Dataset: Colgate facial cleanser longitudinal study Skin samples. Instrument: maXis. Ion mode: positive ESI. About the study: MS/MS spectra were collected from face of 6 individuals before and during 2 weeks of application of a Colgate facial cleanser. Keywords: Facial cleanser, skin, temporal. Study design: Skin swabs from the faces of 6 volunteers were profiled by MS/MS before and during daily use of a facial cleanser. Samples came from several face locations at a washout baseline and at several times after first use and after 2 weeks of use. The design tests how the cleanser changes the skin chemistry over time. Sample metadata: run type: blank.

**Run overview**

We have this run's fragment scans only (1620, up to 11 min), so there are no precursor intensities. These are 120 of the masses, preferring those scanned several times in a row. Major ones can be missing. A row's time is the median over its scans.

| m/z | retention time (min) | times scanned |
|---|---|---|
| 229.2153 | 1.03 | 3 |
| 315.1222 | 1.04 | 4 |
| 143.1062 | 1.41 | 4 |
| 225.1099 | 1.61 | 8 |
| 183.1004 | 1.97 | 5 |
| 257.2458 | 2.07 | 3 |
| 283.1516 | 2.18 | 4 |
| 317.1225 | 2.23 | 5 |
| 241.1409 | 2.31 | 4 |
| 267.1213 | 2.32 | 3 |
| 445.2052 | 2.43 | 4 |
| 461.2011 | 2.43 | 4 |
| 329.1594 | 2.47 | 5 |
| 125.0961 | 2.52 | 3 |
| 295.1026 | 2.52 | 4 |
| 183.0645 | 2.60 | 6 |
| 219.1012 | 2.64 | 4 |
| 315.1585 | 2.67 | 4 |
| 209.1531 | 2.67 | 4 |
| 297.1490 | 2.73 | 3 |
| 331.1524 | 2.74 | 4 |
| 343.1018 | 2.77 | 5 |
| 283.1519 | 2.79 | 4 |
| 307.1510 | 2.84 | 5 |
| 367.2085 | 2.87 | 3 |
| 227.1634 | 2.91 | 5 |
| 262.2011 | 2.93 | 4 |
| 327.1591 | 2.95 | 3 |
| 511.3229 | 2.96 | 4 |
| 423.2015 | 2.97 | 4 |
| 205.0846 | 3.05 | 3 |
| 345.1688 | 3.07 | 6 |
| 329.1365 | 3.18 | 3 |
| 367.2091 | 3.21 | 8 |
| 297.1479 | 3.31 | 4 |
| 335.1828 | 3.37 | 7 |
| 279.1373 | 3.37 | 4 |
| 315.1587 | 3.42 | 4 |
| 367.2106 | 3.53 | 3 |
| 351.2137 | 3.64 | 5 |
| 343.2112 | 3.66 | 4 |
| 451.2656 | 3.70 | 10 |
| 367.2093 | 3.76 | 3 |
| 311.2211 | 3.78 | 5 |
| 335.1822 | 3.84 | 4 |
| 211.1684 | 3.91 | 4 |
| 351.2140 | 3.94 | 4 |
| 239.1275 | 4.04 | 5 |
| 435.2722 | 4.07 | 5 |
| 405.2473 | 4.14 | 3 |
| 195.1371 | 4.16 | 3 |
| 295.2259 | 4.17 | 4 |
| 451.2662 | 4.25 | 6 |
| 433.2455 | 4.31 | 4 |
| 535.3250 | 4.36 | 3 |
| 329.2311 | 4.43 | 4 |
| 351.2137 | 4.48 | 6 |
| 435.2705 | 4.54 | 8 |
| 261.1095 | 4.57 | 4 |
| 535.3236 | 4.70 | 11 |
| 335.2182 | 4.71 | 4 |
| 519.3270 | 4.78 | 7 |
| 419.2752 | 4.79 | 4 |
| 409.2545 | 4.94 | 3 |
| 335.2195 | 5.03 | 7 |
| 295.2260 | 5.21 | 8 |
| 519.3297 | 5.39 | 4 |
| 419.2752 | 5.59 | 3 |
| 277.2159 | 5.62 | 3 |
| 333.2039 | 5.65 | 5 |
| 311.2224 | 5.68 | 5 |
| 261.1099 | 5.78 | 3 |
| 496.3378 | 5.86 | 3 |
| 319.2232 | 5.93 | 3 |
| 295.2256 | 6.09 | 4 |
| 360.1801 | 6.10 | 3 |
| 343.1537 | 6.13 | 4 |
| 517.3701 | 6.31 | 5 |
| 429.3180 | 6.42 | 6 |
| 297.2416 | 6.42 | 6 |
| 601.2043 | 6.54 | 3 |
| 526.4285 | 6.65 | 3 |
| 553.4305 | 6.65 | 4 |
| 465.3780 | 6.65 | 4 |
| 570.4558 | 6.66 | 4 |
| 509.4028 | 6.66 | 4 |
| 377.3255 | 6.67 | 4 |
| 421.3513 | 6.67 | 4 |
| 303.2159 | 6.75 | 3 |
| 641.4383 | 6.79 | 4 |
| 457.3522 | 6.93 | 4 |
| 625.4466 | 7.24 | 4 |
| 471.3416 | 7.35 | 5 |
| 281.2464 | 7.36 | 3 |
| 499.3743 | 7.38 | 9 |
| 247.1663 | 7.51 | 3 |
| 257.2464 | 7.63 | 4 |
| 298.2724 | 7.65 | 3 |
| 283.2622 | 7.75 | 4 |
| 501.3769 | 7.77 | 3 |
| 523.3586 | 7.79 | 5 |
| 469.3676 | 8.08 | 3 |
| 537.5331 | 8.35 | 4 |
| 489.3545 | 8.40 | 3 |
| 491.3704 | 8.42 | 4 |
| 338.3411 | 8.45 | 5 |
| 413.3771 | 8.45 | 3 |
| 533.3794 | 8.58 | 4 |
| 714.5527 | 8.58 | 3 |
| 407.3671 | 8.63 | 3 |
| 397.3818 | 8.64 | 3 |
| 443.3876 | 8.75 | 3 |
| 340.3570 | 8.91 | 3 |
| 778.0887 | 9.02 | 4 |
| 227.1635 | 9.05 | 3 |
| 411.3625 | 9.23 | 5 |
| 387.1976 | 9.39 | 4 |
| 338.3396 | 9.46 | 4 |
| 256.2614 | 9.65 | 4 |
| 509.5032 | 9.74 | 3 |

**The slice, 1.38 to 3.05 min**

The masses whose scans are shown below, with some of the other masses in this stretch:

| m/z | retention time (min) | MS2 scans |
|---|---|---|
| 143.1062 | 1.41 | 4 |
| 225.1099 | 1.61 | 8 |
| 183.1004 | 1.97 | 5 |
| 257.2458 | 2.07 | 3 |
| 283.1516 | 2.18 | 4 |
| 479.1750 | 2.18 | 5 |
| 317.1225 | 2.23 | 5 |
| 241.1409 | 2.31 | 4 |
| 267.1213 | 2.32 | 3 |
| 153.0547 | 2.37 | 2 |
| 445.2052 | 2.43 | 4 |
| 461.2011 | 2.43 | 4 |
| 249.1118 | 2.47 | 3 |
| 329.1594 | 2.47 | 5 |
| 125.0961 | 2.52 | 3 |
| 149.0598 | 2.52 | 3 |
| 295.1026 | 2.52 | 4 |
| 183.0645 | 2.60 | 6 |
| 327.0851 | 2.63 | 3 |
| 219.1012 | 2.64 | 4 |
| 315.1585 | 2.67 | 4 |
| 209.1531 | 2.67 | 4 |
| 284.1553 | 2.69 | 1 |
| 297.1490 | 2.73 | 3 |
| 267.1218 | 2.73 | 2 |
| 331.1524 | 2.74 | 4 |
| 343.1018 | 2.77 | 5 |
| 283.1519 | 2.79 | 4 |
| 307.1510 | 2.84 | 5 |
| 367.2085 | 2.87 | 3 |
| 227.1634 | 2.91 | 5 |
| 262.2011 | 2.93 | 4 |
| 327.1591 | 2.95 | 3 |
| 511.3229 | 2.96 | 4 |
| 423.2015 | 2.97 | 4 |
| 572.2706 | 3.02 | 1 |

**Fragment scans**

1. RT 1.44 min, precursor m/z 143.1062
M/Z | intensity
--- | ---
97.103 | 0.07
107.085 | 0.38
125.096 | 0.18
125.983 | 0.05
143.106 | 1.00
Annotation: Likely formula C8H14O2 ([M+H]+, ion C8H15O2+). Estimated probability 0.96.
Fragment ions: 107.085 C8H11+ | 125.096 C8H13O+ | 143.106 C8H15O2+ (precursor)
Possible structures for C8H14O2 [M+H]+ (probability): gamma-Octanolactone, CCCCC1CCC(=O)O1: 0.20 | CCCC1CCCC(=O)O1: 0.11 | something else: 0.69

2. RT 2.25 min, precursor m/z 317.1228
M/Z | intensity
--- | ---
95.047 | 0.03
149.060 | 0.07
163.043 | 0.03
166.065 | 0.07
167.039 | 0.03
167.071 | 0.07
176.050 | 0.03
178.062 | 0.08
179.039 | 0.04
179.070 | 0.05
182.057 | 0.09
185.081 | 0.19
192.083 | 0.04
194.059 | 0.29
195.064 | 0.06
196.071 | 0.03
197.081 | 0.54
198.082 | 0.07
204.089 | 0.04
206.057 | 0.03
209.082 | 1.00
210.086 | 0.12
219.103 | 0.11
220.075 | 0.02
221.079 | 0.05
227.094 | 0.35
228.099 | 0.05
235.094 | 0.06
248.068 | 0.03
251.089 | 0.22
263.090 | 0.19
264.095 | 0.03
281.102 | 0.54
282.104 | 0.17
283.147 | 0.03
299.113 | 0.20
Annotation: Ion formula C14H21O8+; adduct and structure open. Possibly formed in the source. Estimated probability 0.98.
Fragment ions: 149.060 C9H9O2+ | 167.071 C9H11O3+ | 179.070 C10H11O3+ | 185.081 C9H13O4+ | 197.081 C10H13O4+ | 209.082 C11H13O4+ | 219.103 C13H15O3+ | 221.079 C12H13O4+ | 251.089 C13H15O5+ | 263.090 C14H15O5+ | 281.102 C14H17O6+ | 299.113 C14H19O7+

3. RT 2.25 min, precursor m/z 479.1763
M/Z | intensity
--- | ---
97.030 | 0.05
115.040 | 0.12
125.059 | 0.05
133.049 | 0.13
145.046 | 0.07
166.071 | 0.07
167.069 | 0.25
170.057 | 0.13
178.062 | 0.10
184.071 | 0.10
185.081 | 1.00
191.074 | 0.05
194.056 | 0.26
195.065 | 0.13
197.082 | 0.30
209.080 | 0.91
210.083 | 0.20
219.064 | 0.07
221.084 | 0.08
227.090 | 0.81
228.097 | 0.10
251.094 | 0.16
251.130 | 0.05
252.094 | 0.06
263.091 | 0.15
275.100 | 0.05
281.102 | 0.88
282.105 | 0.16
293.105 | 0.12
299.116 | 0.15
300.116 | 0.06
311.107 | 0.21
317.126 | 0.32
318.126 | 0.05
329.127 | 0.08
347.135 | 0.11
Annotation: C20H30O13, [M+H]+: Kelampayoside A or an isomer (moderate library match). COc1cc(OC2OC(COC3OCC(O)(CO)C3O)C(O)C(O)C2O)cc(OC)c1OC The spectrum does not separate it from 2-[(3,4,5-trihydroxyoxan-2-yl)oxymethyl]-6-(3,4,5-trimethoxyphenoxy)oxane-3,4,5-triol (COc1cc(OC2OC(COC3OCC(O)C(O)C3O)C(O)C(O)C2O)cc(OC)c1OC).
Fragment ions: 115.040 C5H7O3+ | 125.059 C7H9O2+ | 133.049 C5H9O4+ | 167.069 C9H11O3+ | 185.081 C9H13O4+ | 195.065 C10H11O4+ | 197.082 C10H13O4+ | 209.080 C11H13O4+ | 227.090 C11H15O5+ | 263.091 C14H15O5+ | 281.102 C14H17O6+

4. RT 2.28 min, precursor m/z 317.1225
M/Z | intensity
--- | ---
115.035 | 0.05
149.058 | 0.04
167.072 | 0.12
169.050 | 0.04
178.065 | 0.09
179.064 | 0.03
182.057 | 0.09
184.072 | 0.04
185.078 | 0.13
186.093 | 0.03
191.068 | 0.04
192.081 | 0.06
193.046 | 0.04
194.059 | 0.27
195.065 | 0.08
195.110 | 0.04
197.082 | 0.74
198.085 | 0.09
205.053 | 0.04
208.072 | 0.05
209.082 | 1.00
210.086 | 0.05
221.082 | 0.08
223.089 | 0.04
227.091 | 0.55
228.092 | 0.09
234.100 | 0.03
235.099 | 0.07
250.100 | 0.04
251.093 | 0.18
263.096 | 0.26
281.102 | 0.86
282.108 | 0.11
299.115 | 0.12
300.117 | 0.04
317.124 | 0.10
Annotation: Ion formula C14H21O8+; adduct and structure open. Possibly formed in the source. Estimated probability 0.98.
Fragment ions: 195.065 C10H11O4+ | 209.082 C11H13O4+ | 221.082 C12H13O4+ | 227.091 C11H15O5+ | 251.093 C13H15O5+ | 281.102 C14H17O6+ | 317.124 C14H21O8+ (precursor)

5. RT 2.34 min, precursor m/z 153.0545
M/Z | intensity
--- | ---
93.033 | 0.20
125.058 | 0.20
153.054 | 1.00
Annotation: Vanillin, COc1cc(C=O)ccc1O; C8H8O3, [M+H]+. No standard was run. Estimated probability 0.95.
Fragment ions: 93.033 C6H5O+ | 125.058 C7H9O2+ | 153.054 C8H9O3+ (precursor)
Possible structures for C8H8O3 [M+H]+ (probability): Vanillin, COc1cc(C=O)ccc1O: 0.95 | something else: 0.05

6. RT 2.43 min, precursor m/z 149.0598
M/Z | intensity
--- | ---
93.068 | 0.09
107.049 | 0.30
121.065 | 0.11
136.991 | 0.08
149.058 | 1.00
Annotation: Ion formula C9H9O2+; adduct and structure open. Possibly formed in the source. Estimated probability 0.99.
Fragment ions: 93.068 C7H9+ | 107.049 C7H7O+ | 121.065 C8H9O+ | 149.058 C9H9O2+ (precursor)

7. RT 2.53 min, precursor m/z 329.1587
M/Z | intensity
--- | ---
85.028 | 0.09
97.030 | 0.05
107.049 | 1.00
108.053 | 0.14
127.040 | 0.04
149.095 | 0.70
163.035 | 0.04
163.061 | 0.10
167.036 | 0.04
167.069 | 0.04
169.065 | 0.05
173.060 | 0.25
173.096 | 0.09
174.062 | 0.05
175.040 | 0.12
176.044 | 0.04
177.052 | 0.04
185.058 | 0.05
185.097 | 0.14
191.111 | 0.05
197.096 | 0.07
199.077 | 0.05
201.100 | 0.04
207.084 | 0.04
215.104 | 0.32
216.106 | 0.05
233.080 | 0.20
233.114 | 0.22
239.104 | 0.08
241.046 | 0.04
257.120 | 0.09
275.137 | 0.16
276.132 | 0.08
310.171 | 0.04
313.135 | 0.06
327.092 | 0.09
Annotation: Ion formula C16H25O7+; adduct and structure open. Possibly formed in the source. Estimated probability 1.00.
Fragment ions: 85.028 C4H5O2+ | 107.049 C7H7O+ | 149.095 C10H13O+ | 163.061 C6H11O5+ | 167.069 C9H11O3+ | 169.065 C12H9O+ | 173.060 C11H9O2+ | 173.096 C12H13O+ | 175.040 C10H7O3+ | 185.097 C13H13O+ | 197.096 C14H13O+ | 233.080 C13H13O4+

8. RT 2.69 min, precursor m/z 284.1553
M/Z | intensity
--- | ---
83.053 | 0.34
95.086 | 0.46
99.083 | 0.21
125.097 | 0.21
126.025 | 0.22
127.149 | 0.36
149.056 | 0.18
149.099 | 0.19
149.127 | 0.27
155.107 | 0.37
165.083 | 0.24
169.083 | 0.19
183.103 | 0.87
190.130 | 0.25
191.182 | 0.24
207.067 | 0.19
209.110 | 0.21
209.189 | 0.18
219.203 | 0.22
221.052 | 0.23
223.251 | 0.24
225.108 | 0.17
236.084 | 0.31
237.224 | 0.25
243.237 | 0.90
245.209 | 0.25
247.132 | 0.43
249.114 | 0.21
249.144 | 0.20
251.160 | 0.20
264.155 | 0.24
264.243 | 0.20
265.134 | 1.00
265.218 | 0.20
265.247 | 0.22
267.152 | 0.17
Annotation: Low-mass fragments fit 149.127 C6H17N2O2+, 127.149 C9H19+, 125.097 C8H13O+. Formula: undetermined. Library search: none.

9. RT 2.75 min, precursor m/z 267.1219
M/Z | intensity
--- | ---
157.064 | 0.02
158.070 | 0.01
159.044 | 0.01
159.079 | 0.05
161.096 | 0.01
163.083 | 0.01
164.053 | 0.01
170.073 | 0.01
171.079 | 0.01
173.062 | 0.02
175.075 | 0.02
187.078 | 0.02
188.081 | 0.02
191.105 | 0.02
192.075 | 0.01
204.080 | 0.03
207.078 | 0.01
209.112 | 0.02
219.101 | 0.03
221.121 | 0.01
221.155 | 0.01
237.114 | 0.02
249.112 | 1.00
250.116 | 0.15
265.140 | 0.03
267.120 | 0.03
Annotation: Likely formula C14H18O5 ([M+H]+, ion C14H19O5+). Estimated probability 0.96.
Fragment ions: 249.112 C14H17O4+ | 267.120 C14H19O5+ (precursor)

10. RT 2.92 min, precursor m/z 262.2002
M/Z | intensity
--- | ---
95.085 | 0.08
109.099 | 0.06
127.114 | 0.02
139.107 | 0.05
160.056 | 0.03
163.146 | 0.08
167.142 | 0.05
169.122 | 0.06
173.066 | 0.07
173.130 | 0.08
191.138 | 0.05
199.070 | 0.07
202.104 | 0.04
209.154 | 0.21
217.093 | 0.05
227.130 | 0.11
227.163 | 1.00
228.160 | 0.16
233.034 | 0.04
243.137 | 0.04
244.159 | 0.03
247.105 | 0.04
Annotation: Likely formula C13H24O4 ([M+NH4]+, ion C13H28NO4+). Estimated probability 0.93.
Fragment ions: 95.085 C7H11+ | 167.142 C11H19O+ | 169.122 C10H17O2+ | 209.154 C13H21O2+ | 227.163 C13H23O3+ | 228.160 C12H22NO3+

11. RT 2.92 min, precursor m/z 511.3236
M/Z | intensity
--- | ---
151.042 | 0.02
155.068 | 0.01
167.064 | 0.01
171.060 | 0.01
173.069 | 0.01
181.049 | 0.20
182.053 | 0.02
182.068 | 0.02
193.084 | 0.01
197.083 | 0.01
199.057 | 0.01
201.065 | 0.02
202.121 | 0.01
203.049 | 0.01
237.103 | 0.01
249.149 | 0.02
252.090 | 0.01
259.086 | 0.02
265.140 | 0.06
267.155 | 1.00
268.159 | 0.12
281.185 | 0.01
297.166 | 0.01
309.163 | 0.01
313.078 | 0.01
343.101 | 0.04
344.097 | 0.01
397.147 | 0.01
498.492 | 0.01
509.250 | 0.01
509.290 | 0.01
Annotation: Appears at about the same time as scan 10, and the two masses fit one molecule, C13H24O4, as [M+NH4]+ there and [2M+Na]+ here. So this ion is probably C26H48NaO8+.
Fragment ions: 181.049 C9H9O4+ | 265.140 C13H22NaO4+ | 267.155 C13H24NaO4+

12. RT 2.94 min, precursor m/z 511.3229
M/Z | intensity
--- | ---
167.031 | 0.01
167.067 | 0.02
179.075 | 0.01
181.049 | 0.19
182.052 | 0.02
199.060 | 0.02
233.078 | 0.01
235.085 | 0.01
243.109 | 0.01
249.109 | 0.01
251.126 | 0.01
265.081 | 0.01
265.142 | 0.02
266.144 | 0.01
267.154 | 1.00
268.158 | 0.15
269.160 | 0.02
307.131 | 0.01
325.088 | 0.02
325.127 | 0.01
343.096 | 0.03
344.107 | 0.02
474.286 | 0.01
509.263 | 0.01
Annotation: Appears at about the same time as scan 10, and together they fit one molecule, C13H24O4, as [M+NH4]+ there and [2M+Na]+ here. So this ion is probably C26H48NaO8+.
Fragment ions: 181.049 C9H9O4+ | 267.154 C13H24NaO4+

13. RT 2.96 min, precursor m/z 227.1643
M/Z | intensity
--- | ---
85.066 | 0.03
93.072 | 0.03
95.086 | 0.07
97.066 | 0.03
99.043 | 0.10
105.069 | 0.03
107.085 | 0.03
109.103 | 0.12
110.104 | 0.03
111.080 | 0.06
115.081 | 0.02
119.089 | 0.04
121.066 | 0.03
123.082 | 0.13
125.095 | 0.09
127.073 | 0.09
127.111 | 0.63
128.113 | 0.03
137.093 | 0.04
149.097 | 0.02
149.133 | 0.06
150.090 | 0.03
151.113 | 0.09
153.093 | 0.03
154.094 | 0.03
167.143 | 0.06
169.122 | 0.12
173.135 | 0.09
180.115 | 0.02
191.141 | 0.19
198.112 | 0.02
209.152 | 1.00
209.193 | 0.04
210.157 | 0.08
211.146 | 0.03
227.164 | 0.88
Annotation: Comes out with scan 10, and the two masses fit one molecule, C13H24O4, as [M+NH4]+ there and [M+H-H2O]+ here. The ion is then C13H23O3+.
Fragment ions: 95.086 C7H11+ | 99.043 C5H7O2+ | 111.080 C7H11O+ | 123.082 C8H11O+ | 125.095 C8H13O+ | 127.111 C8H15O+ | 149.133 C11H17+ | 151.113 C10H15O+ | 167.143 C11H19O+ | 169.122 C10H17O2+ | 209.152 C13H21O2+ | 227.164 C13H23O3+ (precursor)

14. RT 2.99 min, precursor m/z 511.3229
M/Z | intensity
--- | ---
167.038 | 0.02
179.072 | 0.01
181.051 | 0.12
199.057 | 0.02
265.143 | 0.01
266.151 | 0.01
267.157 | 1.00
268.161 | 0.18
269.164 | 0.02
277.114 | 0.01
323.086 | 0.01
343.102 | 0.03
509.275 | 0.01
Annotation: Comes out with scan 10, and together they fit one molecule, C13H24O4, as [M+NH4]+ there and [2M+Na]+ here. So this ion is probably C26H48NaO8+.
Fragment ions: 181.051 C9H9O4+

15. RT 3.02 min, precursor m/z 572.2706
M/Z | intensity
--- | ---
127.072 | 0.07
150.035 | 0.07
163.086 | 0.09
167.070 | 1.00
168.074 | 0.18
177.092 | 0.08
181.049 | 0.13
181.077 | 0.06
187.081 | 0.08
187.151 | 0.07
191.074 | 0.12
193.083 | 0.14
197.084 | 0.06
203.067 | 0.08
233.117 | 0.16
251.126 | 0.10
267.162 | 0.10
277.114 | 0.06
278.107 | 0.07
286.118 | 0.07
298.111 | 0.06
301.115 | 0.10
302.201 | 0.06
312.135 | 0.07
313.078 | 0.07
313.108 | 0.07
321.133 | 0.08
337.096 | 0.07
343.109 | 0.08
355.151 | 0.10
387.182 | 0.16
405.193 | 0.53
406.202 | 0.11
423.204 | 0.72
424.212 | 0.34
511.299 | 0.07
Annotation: Ion formula C27H42NO12+; adduct and structure open. Estimated probability 1.00.
Fragment ions: 167.070 C9H11O3+ | 177.092 C11H13O2+ | 181.049 C9H9O4+ | 233.117 C14H17O3+ | 251.126 C14H19O4+ | 298.111 C10H20NO9+ | 313.078 C10H17O11+ | 313.108 C18H17O5+ | 321.133 C17H21O6+ | 406.202 C25H28NO4+ | 424.212 C25H30NO5+

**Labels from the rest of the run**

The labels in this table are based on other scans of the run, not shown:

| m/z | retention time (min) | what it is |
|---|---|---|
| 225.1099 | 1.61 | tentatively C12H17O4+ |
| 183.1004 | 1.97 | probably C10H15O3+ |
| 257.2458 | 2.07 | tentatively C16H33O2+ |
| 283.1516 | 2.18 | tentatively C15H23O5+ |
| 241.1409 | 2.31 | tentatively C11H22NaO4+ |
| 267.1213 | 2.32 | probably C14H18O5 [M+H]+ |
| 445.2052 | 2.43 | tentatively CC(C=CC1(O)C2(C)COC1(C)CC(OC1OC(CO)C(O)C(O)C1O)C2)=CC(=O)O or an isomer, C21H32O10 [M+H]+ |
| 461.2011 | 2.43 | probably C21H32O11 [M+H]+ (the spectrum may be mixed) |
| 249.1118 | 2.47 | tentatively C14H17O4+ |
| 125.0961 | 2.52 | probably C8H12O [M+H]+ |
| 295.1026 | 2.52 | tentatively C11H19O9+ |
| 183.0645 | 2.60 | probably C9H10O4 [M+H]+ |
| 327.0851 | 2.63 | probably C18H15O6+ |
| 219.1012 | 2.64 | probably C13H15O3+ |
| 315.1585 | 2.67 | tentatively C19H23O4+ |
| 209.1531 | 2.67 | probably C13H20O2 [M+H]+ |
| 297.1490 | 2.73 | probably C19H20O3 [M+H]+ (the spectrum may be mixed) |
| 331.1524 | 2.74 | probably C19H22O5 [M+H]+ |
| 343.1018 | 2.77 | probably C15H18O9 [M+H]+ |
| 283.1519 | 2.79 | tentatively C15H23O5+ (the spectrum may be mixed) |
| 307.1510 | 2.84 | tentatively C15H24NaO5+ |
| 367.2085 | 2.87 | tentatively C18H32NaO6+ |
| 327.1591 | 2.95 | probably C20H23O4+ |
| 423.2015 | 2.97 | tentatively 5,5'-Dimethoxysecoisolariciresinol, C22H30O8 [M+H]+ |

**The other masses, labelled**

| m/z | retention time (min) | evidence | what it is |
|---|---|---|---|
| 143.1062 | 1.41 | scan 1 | probably C8H14O2 [M+H]+ |
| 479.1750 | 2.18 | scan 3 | tentatively Kelampayoside A or an isomer, C20H30O13 [M+H]+ |
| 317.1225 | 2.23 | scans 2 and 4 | C14H21O8+ |
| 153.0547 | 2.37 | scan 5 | Vanillin, C8H8O3 [M+H]+ |
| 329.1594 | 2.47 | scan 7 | C16H25O7+ |
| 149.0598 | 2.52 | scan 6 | C9H9O2+ |
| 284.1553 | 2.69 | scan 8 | not assigned |
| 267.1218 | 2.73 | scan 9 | probably C14H18O5 [M+H]+ |
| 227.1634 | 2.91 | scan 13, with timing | probably [M+H-H2O]+ of the molecule that gives 262.2011 (C13H24O4) |
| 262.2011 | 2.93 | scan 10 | probably C13H24O4 [M+NH4]+ |
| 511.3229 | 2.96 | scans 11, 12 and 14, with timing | probably [2M+Na]+ of the molecule that gives 262.2011 (C13H24O4) |
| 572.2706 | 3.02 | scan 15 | C27H42NO12+ |

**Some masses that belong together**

- At 2.93 min, 3 masses probably come from one molecule, C13H24O4: 262.2011 [M+NH4]+, 227.1634 [M+H-H2O]+ and 511.3229 [2M+Na]+.